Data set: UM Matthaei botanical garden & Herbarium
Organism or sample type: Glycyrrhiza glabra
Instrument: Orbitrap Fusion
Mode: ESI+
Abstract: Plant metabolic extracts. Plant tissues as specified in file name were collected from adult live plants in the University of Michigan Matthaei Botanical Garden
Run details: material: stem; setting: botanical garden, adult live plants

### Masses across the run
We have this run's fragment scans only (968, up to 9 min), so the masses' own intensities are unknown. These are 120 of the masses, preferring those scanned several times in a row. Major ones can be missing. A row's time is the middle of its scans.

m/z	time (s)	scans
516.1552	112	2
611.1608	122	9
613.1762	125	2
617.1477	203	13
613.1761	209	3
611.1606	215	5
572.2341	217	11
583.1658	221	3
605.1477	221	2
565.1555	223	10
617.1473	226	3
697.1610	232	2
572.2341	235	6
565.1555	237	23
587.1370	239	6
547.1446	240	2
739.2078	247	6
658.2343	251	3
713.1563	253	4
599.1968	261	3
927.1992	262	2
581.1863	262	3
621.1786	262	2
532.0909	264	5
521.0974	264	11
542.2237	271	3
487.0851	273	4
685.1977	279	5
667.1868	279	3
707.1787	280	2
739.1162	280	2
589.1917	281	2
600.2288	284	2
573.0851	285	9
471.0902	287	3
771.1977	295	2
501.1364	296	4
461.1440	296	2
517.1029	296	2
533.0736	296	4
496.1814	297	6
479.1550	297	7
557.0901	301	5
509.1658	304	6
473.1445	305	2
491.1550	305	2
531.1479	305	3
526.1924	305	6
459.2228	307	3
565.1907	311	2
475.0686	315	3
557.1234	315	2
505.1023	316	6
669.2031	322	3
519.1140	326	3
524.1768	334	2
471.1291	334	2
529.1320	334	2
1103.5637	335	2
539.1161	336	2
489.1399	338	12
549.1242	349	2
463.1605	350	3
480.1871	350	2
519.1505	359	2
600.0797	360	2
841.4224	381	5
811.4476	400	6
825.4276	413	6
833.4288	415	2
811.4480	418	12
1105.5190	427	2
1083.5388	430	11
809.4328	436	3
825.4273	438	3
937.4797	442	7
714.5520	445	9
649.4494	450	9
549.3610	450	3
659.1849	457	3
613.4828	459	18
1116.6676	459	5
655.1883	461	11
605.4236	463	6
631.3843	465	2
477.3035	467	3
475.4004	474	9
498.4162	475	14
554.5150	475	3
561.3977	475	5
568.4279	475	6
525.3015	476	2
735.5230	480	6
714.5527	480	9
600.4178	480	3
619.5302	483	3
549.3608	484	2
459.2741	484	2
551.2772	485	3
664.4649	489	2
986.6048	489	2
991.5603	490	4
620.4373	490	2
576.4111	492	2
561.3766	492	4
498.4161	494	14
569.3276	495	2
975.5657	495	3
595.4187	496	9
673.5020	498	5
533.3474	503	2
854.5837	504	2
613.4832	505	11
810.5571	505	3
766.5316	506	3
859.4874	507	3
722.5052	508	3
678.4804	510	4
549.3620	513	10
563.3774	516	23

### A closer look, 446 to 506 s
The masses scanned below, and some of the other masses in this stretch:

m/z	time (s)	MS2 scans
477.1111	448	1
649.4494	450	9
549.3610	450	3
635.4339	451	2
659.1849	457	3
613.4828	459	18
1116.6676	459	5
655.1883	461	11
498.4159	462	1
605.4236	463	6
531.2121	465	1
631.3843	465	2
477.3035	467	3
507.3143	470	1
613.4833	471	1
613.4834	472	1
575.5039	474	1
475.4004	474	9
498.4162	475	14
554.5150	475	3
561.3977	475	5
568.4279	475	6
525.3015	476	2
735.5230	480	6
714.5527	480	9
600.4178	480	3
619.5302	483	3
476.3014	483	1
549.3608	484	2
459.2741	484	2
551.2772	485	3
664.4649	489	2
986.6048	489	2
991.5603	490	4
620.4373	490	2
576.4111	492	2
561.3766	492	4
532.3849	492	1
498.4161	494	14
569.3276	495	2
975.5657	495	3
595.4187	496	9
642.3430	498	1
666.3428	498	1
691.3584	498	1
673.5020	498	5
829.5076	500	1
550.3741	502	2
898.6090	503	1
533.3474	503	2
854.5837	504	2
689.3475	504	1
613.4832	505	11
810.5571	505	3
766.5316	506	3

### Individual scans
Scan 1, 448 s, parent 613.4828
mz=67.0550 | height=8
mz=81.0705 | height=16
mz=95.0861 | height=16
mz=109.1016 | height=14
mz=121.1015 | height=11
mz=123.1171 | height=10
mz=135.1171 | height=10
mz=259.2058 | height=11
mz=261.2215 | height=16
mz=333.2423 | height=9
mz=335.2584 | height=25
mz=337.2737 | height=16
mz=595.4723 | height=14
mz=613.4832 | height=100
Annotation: Likely formula C39H64O5 ([M+H]+, ion C39H65O5+). Estimated probability 0.98. Class: Glycerolipids.
Peak formulas, by exact mass:
613.4832 C39H65O5+ precursor
595.4723 C39H63O4+ (loss of H2O)
337.2737 C21H37O3+
335.2584 C21H35O3+
333.2423 C21H33O3+
261.2215 C18H29O+
259.2058 C18H27O+
135.1171 C10H15+
123.1171 C9H15+
121.1015 C9H13+
109.1016 C8H13+
95.0861 C7H11+
81.0705 C6H9+
67.0550 C5H7+

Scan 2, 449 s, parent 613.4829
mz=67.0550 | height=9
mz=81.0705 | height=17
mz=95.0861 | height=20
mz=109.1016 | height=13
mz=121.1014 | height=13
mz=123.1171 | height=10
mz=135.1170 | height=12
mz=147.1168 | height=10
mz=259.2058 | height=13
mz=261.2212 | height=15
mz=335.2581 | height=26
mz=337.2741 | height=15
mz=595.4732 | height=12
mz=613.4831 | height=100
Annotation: Likely formula C39H64O5 ([M+H]+, ion C39H65O5+). Estimated probability 0.98. Class: Glycerolipids.
Peak formulas, by exact mass:
613.4831 C39H65O5+ precursor
595.4732 C39H63O4+ (loss of H2O)
337.2741 C21H37O3+
335.2581 C21H35O3+
261.2212 C18H29O+
259.2058 C18H27O+
147.1168 C11H15+
135.1170 C10H15+
123.1171 C9H15+
121.1014 C9H13+
109.1016 C8H13+
95.0861 C7H11+
81.0705 C6H9+
67.0550 C5H7+

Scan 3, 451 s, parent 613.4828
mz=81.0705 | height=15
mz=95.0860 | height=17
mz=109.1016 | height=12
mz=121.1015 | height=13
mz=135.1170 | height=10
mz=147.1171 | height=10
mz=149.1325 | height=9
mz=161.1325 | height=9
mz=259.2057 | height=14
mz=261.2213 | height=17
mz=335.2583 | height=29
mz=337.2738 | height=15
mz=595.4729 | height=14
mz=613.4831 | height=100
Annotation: Likely formula C39H64O5 ([M+H]+, ion C39H65O5+). Estimated probability 0.98. Class: Glycerolipids.
Peak formulas, by exact mass:
613.4831 C39H65O5+ precursor
595.4729 C39H63O4+ (loss of H2O)
337.2738 C21H37O3+
335.2583 C21H35O3+
261.2213 C18H29O+
259.2057 C18H27O+
161.1325 C12H17+
149.1325 C11H17+
147.1171 C11H15+
135.1170 C10H15+
121.1015 C9H13+
109.1016 C8H13+
95.0860 C7H11+
81.0705 C6H9+

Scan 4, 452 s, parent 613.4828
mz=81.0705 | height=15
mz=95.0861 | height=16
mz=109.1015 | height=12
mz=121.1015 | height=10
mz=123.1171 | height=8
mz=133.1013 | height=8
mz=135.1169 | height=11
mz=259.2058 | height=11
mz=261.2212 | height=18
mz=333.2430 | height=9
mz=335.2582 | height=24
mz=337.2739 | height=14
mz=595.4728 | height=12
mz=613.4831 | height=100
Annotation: Likely formula C39H64O5 ([M+H]+, ion C39H65O5+). Estimated probability 0.98. Class: Glycerolipids.
Peak formulas, by exact mass:
613.4831 C39H65O5+ precursor
595.4728 C39H63O4+ (loss of H2O)
337.2739 C21H37O3+
335.2582 C21H35O3+
333.2430 C21H33O3+
261.2212 C18H29O+
259.2058 C18H27O+
135.1169 C10H15+
133.1013 C10H13+
123.1171 C9H15+
121.1015 C9H13+
109.1015 C8H13+
95.0861 C7H11+
81.0705 C6H9+

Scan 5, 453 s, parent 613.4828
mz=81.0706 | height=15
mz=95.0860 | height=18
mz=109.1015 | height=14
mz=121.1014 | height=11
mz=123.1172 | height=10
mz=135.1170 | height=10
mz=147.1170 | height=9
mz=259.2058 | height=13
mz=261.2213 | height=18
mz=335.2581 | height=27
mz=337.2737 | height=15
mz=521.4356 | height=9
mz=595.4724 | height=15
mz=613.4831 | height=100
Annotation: Composition C39H65O5+; not identified further. Estimated probability 1.00. Class: Glycerolipids.
Peak formulas, by exact mass:
613.4831 C39H65O5+ precursor
595.4724 C39H63O4+ (loss of H2O)
521.4356 C36H57O2+ (loss of C3H8O3)
337.2737 C21H37O3+
335.2581 C21H35O3+
261.2213 C18H29O+
259.2058 C18H27O+
147.1170 C11H15+
135.1170 C10H15+
123.1172 C9H15+
121.1014 C9H13+
109.1015 C8H13+
95.0860 C7H11+
81.0706 C6H9+

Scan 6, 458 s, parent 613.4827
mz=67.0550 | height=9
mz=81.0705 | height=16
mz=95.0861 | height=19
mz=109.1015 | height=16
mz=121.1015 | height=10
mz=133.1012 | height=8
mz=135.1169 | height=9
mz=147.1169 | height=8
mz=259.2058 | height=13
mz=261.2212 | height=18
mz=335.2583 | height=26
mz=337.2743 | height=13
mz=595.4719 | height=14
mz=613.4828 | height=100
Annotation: Composition C39H65O5+; not identified further. Estimated probability 1.00. Class: Glycerolipids.
Peak formulas, by exact mass:
613.4828 C39H65O5+ precursor
595.4719 C39H63O4+ (loss of H2O)
337.2743 C21H37O3+
335.2583 C21H35O3+
261.2212 C18H29O+
259.2058 C18H27O+
147.1169 C11H15+
135.1169 C10H15+
133.1012 C10H13+
121.1015 C9H13+
109.1015 C8H13+
95.0861 C7H11+
81.0705 C6H9+
67.0550 C5H7+

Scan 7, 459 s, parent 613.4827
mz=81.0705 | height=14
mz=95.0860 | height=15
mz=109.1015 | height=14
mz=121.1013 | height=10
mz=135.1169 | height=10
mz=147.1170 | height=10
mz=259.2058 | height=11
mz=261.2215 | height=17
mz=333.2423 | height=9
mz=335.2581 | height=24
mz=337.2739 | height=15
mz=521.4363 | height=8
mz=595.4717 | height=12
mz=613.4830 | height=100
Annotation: Composition C39H65O5+; not identified further. Estimated probability 1.00. Class: Glycerolipids.
Peak formulas, by exact mass:
613.4830 C39H65O5+ precursor
595.4717 C39H63O4+ (loss of H2O)
521.4363 C36H57O2+ (loss of C3H8O3)
337.2739 C21H37O3+
335.2581 C21H35O3+
333.2423 C21H33O3+
261.2215 C18H29O+
259.2058 C18H27O+
147.1170 C11H15+
135.1169 C10H15+
121.1013 C9H13+
109.1015 C8H13+
95.0860 C7H11+
81.0705 C6H9+

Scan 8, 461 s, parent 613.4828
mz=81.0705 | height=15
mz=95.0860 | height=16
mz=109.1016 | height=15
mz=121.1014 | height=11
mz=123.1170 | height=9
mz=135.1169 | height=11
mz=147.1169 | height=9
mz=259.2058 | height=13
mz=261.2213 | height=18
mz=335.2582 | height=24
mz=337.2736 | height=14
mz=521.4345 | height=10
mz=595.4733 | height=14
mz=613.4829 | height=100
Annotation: Composition C39H65O5+; not identified further. Estimated probability 1.00. Class: Glycerolipids.
Peak formulas, by exact mass:
613.4829 C39H65O5+ precursor
595.4733 C39H63O4+ (loss of H2O)
521.4345 C36H57O2+ (loss of C3H8O3)
337.2736 C21H37O3+
335.2582 C21H35O3+
261.2213 C18H29O+
259.2058 C18H27O+
147.1169 C11H15+
135.1169 C10H15+
123.1170 C9H15+
121.1014 C9H13+
109.1016 C8H13+
95.0860 C7H11+
81.0705 C6H9+

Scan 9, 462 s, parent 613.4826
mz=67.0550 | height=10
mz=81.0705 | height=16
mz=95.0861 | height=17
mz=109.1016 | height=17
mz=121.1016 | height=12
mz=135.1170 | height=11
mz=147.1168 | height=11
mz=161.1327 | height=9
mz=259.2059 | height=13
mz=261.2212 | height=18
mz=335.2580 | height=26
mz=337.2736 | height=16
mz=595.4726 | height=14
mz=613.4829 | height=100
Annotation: Composition C39H65O5+; not identified further. Estimated probability 1.00. Class: Glycerolipids.
Peak formulas, by exact mass:
613.4829 C39H65O5+ precursor
595.4726 C39H63O4+ (loss of H2O)
337.2736 C21H37O3+
335.2580 C21H35O3+
261.2212 C18H29O+
259.2059 C18H27O+
161.1327 C12H17+
147.1168 C11H15+
135.1170 C10H15+
121.1016 C9H13+
109.1016 C8H13+
95.0861 C7H11+
81.0705 C6H9+
67.0550 C5H7+

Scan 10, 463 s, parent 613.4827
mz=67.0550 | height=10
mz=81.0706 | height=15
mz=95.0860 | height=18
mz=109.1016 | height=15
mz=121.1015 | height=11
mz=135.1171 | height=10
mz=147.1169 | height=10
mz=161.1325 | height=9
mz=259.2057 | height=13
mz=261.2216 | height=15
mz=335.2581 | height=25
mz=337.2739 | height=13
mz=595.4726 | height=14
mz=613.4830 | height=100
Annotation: Composition C39H65O5+; not identified further. Estimated probability 1.00. Class: Glycerolipids.
Peak formulas, by exact mass:
613.4830 C39H65O5+ precursor
595.4726 C39H63O4+ (loss of H2O)
337.2739 C21H37O3+
335.2581 C21H35O3+
261.2216 C18H29O+
259.2057 C18H27O+
161.1325 C12H17+
147.1169 C11H15+
135.1171 C10H15+
121.1015 C9H13+
109.1016 C8H13+
95.0860 C7H11+
81.0706 C6H9+
67.0550 C5H7+

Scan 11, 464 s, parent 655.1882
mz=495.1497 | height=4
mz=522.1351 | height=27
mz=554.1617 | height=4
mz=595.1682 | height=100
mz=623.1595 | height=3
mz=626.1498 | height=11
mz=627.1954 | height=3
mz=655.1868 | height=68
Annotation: The ion is best explained as C29H35O17+.
Peak formulas, by exact mass:
655.1868 C29H35O17+ precursor
626.1498 C27H30O17+•
595.1682 C27H31O15+ (loss of C2H4O2)
522.1351 C24H26O13+•
495.1497 C23H27O12+

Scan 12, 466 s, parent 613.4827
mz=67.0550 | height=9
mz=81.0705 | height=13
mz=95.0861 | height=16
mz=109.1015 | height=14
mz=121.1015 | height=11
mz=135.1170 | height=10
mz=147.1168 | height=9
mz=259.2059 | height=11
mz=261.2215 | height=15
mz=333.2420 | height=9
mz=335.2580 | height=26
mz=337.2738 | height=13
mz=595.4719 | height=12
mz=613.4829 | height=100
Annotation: Likely formula C39H64O5 ([M+H]+, ion C39H65O5+). Estimated probability 0.98. Class: Glycerolipids.
Peak formulas, by exact mass:
613.4829 C39H65O5+ precursor
595.4719 C39H63O4+ (loss of H2O)
337.2738 C21H37O3+
335.2580 C21H35O3+
333.2420 C21H33O3+
261.2215 C18H29O+
259.2059 C18H27O+
147.1168 C11H15+
135.1170 C10H15+
121.1015 C9H13+
109.1015 C8H13+
95.0861 C7H11+
81.0705 C6H9+
67.0550 C5H7+

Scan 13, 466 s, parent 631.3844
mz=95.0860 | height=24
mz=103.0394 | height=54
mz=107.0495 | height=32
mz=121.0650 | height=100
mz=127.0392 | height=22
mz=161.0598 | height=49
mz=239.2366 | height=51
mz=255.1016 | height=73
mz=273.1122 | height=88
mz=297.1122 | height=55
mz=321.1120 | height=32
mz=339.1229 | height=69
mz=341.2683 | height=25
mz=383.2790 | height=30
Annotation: Likely formula C36H54O9 ([M+H]+, ion C36H55O9+). Estimated probability 0.97.
Peak formulas, by exact mass:
383.2790 C22H39O5+
341.2683 C20H37O4+
339.1229 C20H19O5+
321.1120 C20H17O4+
297.1122 C18H17O4+
273.1122 C16H17O4+
255.1016 C16H15O3+
239.2366 C16H31O+
161.0598 C10H9O2+
127.0392 C6H7O3+
121.0650 C8H9O+
107.0495 C7H7O+
103.0394 C4H7O3+
95.0860 C7H11+

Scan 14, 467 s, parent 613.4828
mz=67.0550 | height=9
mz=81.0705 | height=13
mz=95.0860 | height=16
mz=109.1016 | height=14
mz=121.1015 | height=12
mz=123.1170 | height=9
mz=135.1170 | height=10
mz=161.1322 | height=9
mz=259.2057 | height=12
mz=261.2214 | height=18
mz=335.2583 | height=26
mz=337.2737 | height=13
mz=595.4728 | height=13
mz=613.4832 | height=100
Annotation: Likely formula C39H64O5 ([M+H]+, ion C39H65O5+). Estimated probability 0.98. Class: Glycerolipids.
Peak formulas, by exact mass:
613.4832 C39H65O5+ precursor
595.4728 C39H63O4+ (loss of H2O)
337.2737 C21H37O3+
335.2583 C21H35O3+
261.2214 C18H29O+
259.2057 C18H27O+
161.1322 C12H17+
135.1170 C10H15+
123.1170 C9H15+
121.1015 C9H13+
109.1016 C8H13+
95.0860 C7H11+
81.0705 C6H9+
67.0550 C5H7+

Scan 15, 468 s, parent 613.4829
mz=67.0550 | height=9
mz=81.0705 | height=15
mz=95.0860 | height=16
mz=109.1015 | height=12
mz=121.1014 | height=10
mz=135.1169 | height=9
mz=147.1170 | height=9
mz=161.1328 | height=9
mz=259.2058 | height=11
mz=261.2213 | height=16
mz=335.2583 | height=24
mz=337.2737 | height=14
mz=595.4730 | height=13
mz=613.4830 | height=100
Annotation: Likely formula C39H64O5 ([M+H]+, ion C39H65O5+). Estimated probability 0.98. Class: Glycerolipids.
Peak formulas, by exact mass:
613.4830 C39H65O5+ precursor
595.4730 C39H63O4+ (loss of H2O)
337.2737 C21H37O3+
335.2583 C21H35O3+
261.2213 C18H29O+
259.2058 C18H27O+
161.1328 C12H17+
147.1170 C11H15+
135.1169 C10H15+
121.1014 C9H13+
109.1015 C8H13+
95.0860 C7H11+
81.0705 C6H9+
67.0550 C5H7+

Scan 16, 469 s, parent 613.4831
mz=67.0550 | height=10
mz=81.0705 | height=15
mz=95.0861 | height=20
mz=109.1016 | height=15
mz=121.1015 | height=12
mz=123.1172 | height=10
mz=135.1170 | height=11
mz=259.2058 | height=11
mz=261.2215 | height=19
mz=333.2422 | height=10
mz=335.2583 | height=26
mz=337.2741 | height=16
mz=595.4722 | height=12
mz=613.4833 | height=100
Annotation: Likely formula C39H64O5 ([M+H]+, ion C39H65O5+). Estimated probability 0.98. Class: Glycerolipids.
Peak formulas, by exact mass:
613.4833 C39H65O5+ precursor
595.4722 C39H63O4+ (loss of H2O)
337.2741 C21H37O3+
335.2583 C21H35O3+
333.2422 C21H33O3+
261.2215 C18H29O+
259.2058 C18H27O+
135.1170 C10H15+
123.1172 C9H15+
121.1015 C9H13+
109.1016 C8H13+
95.0861 C7H11+
81.0705 C6H9+
67.0550 C5H7+

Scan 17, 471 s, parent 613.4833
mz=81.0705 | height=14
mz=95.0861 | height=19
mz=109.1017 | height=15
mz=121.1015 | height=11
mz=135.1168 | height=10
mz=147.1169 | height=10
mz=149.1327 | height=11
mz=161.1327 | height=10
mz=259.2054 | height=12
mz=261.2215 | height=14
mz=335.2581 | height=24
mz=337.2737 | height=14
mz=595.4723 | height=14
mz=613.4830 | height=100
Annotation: Likely formula C39H64O5 ([M+H]+, ion C39H65O5+). Estimated probability 0.98. Class: Glycerolipids.
Peak formulas, by exact mass:
613.4830 C39H65O5+ precursor
595.4723 C39H63O4+ (loss of H2O)
337.2737 C21H37O3+
335.2581 C21H35O3+
261.2215 C18H29O+
259.2054 C18H27O+
161.1327 C12H17+
149.1327 C11H17+
147.1169 C11H15+
135.1168 C10H15+
121.1015 C9H13+
109.1017 C8H13+
95.0861 C7H11+
81.0705 C6H9+

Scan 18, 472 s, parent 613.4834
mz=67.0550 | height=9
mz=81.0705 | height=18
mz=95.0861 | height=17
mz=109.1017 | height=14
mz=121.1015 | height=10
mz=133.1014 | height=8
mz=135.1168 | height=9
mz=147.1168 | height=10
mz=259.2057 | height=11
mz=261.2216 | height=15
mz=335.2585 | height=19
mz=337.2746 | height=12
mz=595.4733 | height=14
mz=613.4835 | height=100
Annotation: Likely formula C39H64O5 ([M+H]+, ion C39H65O5+). Estimated probability 0.98. Class: Glycerolipids.
Peak formulas, by exact mass:
613.4835 C39H65O5+ precursor
595.4733 C39H63O4+ (loss of H2O)
337.2746 C21H37O3+
335.2585 C21H35O3+
261.2216 C18H29O+
259.2057 C18H27O+
147.1168 C11H15+
135.1168 C10H15+
133.1014 C10H13+
121.1015 C9H13+
109.1017 C8H13+
95.0861 C7H11+
81.0705 C6H9+
67.0550 C5H7+

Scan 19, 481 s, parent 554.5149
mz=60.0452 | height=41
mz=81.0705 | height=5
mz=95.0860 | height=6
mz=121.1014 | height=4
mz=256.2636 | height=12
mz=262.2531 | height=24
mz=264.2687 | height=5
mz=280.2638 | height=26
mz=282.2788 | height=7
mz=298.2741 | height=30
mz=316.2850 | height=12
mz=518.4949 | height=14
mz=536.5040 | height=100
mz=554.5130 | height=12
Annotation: Tentatively the lipid Cer 34:1;O3 (C34H67NO4, [M+H]+). Estimated probability 0.64.
Peak formulas, by exact mass:
554.5130 C34H68NO4+ precursor
536.5040 C34H66NO3+ (loss of H2O)
518.4949 C34H64NO2+ (loss of 2 H2O)
316.2850 C18H38NO3+
298.2741 C18H36NO2+
282.2788 C18H36NO+
280.2638 C18H34NO+
264.2687 C18H34N+
262.2531 C18H32N+
256.2636 C16H34NO+
121.1014 C9H13+
95.0860 C7H11+
81.0705 C6H9+
60.0452 C2H6NO+

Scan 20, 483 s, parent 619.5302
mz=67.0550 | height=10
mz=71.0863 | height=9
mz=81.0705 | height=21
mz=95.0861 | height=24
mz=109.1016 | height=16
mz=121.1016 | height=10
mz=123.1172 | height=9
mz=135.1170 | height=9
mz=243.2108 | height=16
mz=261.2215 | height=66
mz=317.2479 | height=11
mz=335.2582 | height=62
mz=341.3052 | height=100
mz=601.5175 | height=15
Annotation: Likely formula C39H70O5 ([M+H]+, ion C39H71O5+). Estimated probability 1.00. Class: Glycerolipids.
Peak formulas, by exact mass:
601.5175 C39H69O4+ (loss of H2O)
341.3052 C21H41O3+
335.2582 C21H35O3+
317.2479 C21H33O2+
261.2215 C18H29O+
243.2108 C18H27+
135.1170 C10H15+
123.1172 C9H15+
121.1016 C9H13+
109.1016 C8H13+
95.0861 C7H11+
81.0705 C6H9+
71.0863 C5H11+
67.0550 C5H7+

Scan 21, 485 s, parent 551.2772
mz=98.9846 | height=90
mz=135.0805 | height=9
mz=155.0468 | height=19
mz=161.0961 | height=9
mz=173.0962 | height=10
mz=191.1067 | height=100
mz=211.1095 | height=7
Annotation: Composition C29H44O8P+; not identified further. Estimated probability 0.91.
Peak formulas, by exact mass:
211.1095 C8H20O4P+
191.1067 C12H15O2+
173.0962 C12H13O+
161.0961 C11H13O+
155.0468 C4H12O4P+
135.0805 C9H11O+
98.9846 H4O4P+

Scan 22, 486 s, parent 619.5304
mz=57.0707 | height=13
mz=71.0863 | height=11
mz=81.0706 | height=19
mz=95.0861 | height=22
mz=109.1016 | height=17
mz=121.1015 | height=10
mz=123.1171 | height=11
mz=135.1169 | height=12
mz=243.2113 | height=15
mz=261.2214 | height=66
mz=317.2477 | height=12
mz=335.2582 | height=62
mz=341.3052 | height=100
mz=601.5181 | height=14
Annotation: Likely formula C39H70O5 ([M+H]+, ion C39H71O5+). Estimated probability 1.00. Class: Glycerolipids.
Peak formulas, by exact mass:
601.5181 C39H69O4+ (loss of H2O)
341.3052 C21H41O3+
335.2582 C21H35O3+
317.2477 C21H33O2+
261.2214 C18H29O+
243.2113 C18H27+
135.1169 C10H15+
123.1171 C9H15+
121.1015 C9H13+
109.1016 C8H13+
95.0861 C7H11+
81.0706 C6H9+
71.0863 C5H11+
57.0707 C4H9+

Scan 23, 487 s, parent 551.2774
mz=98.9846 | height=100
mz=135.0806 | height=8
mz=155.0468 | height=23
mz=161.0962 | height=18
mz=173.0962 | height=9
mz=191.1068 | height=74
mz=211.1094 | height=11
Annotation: Composition C29H44O8P+; not identified further. Estimated probability 0.91.
Peak formulas, by exact mass:
211.1094 C8H20O4P+
191.1068 C12H15O2+
173.0962 C12H13O+
161.0962 C11H13O+
155.0468 C4H12O4P+
135.0806 C9H11O+
98.9846 H4O4P+

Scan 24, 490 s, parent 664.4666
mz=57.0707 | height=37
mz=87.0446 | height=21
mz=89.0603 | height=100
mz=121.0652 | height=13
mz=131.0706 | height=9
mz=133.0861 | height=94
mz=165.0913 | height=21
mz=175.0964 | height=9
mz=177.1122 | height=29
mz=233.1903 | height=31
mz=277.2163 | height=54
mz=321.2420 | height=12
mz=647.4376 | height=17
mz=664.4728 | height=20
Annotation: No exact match. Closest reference: Nonoxynol-9, CCCCCCCCCc1ccc(OCCOCCOCCOCCOCCOCCOCCOCCOCCO)cc1 ([M+NH4]+ 634.4525), shifted by +30.0106 (+CH2O). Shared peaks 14, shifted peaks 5. Ion C34H66NO11+, neutral C34H62O11. The link is tentative.
Peak formulas, by exact mass:
647.4376 C34H63O11+ (loss of NH3)
321.2420 C20H33O3+
277.2163 C18H29O2+
177.1122 C8H17O4+
175.0964 C8H15O4+
165.0913 C10H13O2+
133.0861 C6H13O3+
131.0706 C6H11O3+
121.0652 C8H9O+
89.0603 C4H9O2+
87.0446 C4H7O2+
57.0707 C4H9+

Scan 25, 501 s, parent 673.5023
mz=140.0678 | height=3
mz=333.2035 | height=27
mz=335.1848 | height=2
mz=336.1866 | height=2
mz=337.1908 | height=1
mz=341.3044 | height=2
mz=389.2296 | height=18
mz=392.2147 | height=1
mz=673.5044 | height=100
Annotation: Best ion formula, uncertain: C39H70NaO7+. Estimated probability 0.67.
Peak formulas, by exact mass:
673.5044 C39H70NaO7+ precursor
389.2296 C21H34NaO5+
341.3044 C21H41O3+
333.2035 C18H30NaO4+

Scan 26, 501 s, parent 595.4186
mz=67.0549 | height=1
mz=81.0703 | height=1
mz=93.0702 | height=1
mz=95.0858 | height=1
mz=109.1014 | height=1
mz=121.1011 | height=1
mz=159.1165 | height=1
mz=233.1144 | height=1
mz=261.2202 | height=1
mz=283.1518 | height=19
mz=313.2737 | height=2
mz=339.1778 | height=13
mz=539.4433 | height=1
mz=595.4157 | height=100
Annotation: Likely formula C32H60O8 ([M+Na]+, ion C32H60NaO8+). Estimated probability 0.95.
Peak formulas, by exact mass:
595.4157 C32H60NaO8+ precursor
339.1778 C16H28NaO6+
313.2737 C19H37O3+
283.1518 C13H24NaO5+
159.1165 C12H15+
121.1011 C9H13+
109.1014 C8H13+
95.0858 C7H11+
93.0702 C7H9+
81.0703 C6H9+
67.0549 C5H7+

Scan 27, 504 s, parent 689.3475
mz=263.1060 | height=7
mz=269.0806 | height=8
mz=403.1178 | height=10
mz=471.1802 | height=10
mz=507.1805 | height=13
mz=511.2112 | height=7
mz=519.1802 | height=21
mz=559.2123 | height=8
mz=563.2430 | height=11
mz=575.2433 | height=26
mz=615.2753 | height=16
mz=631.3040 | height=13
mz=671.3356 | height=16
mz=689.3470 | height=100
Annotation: Neutral losses: H2O to 671.3356. Ranked ion formulas (unconfirmed): C44H49O7+ 0.64. The first would be C44H48O7 as [M+H]+. If C44H49O7+: peaks explained: 671.3356 C44H47O6+, 631.3040 C41H43O6+, 615.2753 C40H39O6+, 575.2433 C37H35O6+, 563.2430 C36H35O6+, 559.2123 C36H31O6+, 519.1802 C33H27O6+, 511.2112 C32H31O6+, 507.1805 C32H27O6+, 471.1802 C29H27O6+, 403.1178 C24H19O6+, 269.0806 C16H13O4+, 263.1060 C18H15O2+. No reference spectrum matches.

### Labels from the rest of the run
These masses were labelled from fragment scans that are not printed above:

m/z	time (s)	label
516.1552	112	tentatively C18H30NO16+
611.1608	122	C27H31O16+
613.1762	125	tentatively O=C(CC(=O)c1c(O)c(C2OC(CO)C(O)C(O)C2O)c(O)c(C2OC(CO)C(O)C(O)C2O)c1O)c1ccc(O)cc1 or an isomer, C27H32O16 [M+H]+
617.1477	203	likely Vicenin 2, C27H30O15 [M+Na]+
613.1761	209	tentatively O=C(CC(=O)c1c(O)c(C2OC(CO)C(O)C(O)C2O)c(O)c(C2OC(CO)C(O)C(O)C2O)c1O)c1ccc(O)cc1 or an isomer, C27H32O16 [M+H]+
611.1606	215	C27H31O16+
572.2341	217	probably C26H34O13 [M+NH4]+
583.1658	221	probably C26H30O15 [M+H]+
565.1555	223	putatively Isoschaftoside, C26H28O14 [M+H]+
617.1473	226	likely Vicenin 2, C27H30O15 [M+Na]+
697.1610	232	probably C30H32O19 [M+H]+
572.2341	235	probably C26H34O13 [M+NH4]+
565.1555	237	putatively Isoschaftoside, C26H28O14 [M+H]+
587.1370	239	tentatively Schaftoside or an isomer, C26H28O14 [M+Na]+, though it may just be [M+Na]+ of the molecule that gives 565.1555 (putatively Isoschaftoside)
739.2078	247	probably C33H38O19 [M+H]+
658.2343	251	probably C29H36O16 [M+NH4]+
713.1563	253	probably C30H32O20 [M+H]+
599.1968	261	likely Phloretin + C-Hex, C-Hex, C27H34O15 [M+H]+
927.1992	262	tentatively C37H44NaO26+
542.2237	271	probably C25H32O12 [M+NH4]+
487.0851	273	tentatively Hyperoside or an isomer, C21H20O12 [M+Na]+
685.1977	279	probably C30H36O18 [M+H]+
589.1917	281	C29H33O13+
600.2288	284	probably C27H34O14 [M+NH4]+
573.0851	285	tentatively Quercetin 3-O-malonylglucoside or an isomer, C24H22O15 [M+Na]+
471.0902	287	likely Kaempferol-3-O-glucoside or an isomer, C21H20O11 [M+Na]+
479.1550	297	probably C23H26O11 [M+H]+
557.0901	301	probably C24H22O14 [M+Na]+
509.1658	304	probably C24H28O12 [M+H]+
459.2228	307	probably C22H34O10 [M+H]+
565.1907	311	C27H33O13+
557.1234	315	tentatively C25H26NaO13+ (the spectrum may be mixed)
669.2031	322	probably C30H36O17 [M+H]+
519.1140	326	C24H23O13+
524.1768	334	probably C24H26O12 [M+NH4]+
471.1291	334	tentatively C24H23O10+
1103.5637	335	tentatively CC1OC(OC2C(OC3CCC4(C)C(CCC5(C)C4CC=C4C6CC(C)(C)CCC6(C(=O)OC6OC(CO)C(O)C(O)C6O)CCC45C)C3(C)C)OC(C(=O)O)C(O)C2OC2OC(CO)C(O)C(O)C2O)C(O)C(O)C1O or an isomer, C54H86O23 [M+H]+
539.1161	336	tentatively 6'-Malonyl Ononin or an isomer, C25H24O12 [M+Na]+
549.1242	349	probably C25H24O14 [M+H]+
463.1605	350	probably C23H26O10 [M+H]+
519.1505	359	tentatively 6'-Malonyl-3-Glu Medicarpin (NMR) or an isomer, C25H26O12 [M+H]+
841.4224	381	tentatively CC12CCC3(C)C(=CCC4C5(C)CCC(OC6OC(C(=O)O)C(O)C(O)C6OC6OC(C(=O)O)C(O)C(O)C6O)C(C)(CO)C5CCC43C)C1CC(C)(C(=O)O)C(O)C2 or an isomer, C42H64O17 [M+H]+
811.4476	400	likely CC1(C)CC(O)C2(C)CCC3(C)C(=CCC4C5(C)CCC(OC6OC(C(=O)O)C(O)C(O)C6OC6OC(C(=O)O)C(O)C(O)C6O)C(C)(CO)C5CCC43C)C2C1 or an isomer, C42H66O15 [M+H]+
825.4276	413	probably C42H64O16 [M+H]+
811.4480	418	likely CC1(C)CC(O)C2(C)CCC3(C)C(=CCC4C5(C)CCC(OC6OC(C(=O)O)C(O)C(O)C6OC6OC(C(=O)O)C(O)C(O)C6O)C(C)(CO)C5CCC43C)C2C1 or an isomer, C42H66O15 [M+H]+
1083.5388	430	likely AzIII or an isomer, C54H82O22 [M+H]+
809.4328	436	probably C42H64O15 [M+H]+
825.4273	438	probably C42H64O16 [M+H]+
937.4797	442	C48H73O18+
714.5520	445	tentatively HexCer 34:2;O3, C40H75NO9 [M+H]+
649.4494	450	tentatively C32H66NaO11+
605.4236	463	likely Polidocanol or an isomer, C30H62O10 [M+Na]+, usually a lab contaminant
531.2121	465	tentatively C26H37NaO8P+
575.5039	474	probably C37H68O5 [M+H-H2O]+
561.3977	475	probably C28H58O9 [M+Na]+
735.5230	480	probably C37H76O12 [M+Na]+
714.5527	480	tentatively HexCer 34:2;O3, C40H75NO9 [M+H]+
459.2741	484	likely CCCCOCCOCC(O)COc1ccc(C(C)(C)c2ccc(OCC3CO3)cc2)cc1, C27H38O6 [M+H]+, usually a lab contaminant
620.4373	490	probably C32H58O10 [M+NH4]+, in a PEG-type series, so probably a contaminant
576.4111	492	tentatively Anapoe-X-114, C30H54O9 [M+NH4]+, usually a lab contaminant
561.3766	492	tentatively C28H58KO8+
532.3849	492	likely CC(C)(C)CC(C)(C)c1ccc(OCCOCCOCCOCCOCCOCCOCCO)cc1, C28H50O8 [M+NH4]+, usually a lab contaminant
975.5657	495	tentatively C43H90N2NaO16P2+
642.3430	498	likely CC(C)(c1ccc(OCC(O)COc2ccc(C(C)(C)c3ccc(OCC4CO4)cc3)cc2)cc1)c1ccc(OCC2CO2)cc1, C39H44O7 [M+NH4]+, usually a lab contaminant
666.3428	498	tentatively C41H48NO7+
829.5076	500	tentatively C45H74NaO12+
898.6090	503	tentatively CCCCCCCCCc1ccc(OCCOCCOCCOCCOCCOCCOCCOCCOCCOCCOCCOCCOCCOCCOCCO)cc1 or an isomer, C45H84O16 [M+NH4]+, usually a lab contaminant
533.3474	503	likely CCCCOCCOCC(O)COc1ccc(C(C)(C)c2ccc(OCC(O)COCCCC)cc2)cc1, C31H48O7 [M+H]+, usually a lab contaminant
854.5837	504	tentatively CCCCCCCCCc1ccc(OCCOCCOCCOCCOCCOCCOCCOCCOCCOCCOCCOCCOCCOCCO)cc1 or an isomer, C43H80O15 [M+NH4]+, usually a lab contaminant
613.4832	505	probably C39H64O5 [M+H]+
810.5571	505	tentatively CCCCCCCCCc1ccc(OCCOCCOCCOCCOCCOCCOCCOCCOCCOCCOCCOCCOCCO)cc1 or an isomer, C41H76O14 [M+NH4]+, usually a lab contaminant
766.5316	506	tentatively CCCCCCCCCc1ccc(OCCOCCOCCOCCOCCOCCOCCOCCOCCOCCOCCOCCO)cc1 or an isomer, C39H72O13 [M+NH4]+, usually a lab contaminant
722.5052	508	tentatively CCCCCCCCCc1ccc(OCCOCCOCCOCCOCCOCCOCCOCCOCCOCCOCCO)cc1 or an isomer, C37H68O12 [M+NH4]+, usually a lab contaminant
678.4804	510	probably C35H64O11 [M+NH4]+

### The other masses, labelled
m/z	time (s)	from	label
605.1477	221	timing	probably [M+Na]+ of the molecule that gives 583.1658 (C26H30O15)
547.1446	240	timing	probably [M+H-H2O]+ of the molecule that gives 565.1555 (putatively Isoschaftoside)
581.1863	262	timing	probably [M+H-H2O]+ of the molecule that gives 599.1968 (likely Phloretin + C-Hex, C-Hex)
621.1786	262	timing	probably [M+Na]+ of the molecule that gives 599.1968 (likely Phloretin + C-Hex, C-Hex)
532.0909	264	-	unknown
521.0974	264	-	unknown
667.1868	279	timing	probably [M+H-H2O]+ of the molecule that gives 685.1977 (C30H36O18)
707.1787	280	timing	probably [M+Na]+ of the molecule that gives 685.1977 (C30H36O18)
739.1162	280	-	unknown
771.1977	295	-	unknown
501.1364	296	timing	probably [M+Na]+ of the molecule that gives 479.1550 (C23H26O11)
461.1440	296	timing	probably [M+H-H2O]+ of the molecule that gives 479.1550 (C23H26O11)
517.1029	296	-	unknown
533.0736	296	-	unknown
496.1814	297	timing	probably [M+NH4]+ of the molecule that gives 479.1550 (C23H26O11)
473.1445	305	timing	probably [M+H-2H2O]+ of the molecule that gives 509.1658 (C24H28O12)
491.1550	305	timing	probably [M+H-H2O]+ of the molecule that gives 509.1658 (C24H28O12)
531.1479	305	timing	probably [M+Na]+ of the molecule that gives 509.1658 (C24H28O12)
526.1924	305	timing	probably [M+NH4]+ of the molecule that gives 509.1658 (C24H28O12)
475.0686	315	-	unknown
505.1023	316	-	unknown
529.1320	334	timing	probably [M+Na]+ of the molecule that gives 524.1768 (C24H26O12)
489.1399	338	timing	probably [M+H-H2O]+ of the molecule that gives 524.1768 (C24H26O12)
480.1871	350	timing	probably [M+NH4]+ of the molecule that gives 463.1605 (C23H26O10)
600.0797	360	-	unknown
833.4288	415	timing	probably [M+Na]+ of the molecule that gives 811.4480 (C42H66O15)
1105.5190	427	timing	probably [M+Na]+ of the molecule that gives 1083.5388 (likely AzIII or an isomer)
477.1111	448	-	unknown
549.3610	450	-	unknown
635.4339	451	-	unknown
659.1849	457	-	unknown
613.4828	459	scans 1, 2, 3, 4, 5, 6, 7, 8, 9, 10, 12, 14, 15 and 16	probably C39H64O5 [M+H]+
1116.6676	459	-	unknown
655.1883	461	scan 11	C29H35O17+
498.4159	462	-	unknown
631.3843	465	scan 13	probably C36H54O9 [M+H]+
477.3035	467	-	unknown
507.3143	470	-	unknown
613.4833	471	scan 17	probably C39H64O5 [M+H]+
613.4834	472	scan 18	probably C39H64O5 [M+H]+
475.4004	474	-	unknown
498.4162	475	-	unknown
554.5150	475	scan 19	tentatively Cer 34:1;O3, C34H67NO4 [M+H]+
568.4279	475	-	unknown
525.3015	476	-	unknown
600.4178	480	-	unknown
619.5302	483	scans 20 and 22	probably C39H70O5 [M+H]+
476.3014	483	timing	probably [M+NH4]+ of the molecule that gives 459.2741 (C27H38O6), usually a lab contaminant
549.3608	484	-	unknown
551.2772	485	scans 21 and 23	C29H44O8P+
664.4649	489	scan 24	probably C34H62O11 [M+NH4]+, in a PEG-type series, so probably a contaminant
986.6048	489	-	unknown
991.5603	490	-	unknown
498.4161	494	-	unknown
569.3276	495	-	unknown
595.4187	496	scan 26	probably C32H60O8 [M+Na]+
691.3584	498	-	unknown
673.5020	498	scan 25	tentatively C39H70NaO7+
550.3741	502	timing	probably [M+NH4]+ of the molecule that gives 533.3474 (C31H48O7), usually a lab contaminant
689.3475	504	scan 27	unknown
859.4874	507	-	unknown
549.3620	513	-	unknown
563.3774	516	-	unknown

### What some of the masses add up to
- At 221 s, 2 masses probably come from one molecule, C26H30O15: 583.1658 [M+H]+ and 605.1477 [M+Na]+.
- At 237 s, 2 masses probably come from one molecule, putatively Isoschaftoside (C26H28O14): 565.1555 [M+H]+ and 547.1446 [M+H-H2O]+.
- At 261 s, 3 masses probably come from one molecule, likely Phloretin + C-Hex, C-Hex (C27H34O15): 599.1968 [M+H]+, 621.1786 [M+Na]+ and 581.1863 [M+H-H2O]+.
- At 279 s, 3 masses probably come from one molecule, C30H36O18: 685.1977 [M+H]+, 707.1787 [M+Na]+ and 667.1868 [M+H-H2O]+.
- At 297 s, 4 masses probably come from one molecule, C23H26O11: 479.1550 [M+H]+, 501.1364 [M+Na]+, 496.1814 [M+NH4]+ and 461.1440 [M+H-H2O]+.
- At 304 s, 5 masses probably come from one molecule, C24H28O12: 509.1658 [M+H]+, 531.1479 [M+Na]+, 526.1924 [M+NH4]+, 491.1550 [M+H-H2O]+ and 473.1445 [M+H-2H2O]+.
- At 334 s, 3 masses probably come from one molecule, C24H26O12: 524.1768 [M+NH4]+, 529.1320 [M+Na]+ and 489.1399 [M+H-H2O]+.
- At 350 s, 2 masses probably come from one molecule, C23H26O10: 463.1605 [M+H]+ and 480.1871 [M+NH4]+.
- At 418 s, 2 masses probably come from one molecule, likely CC1(C)CC(O)C2(C)CCC3(C)C(=CCC4C5(C)CCC(OC6OC(C(=O)O)C(O)C(O)C6OC6OC(C(=O)O)C(O)C(O)C6O)C(C)(CO)C5CCC43C)C2C1 or an isomer (C42H66O15): 811.4480 [M+H]+ and 833.4288 [M+Na]+.
- At 430 s, 2 masses probably come from one molecule, likely AzIII or an isomer (C54H82O22): 1083.5388 [M+H]+ and 1105.5190 [M+Na]+.
- At 484 s, 2 masses probably come from one molecule, likely CCCCOCCOCC(O)COc1ccc(C(C)(C)c2ccc(OCC3CO3)cc2)cc1 (C27H38O6), usually a lab contaminant: 459.2741 [M+H]+ and 476.3014 [M+NH4]+.
- At 503 s, 2 masses probably come from one molecule, likely CCCCOCCOCC(O)COc1ccc(C(C)(C)c2ccc(OCC(O)COCCCC)cc2)cc1 (C31H48O7), usually a lab contaminant: 533.3474 [M+H]+ and 550.3741 [M+NH4]+.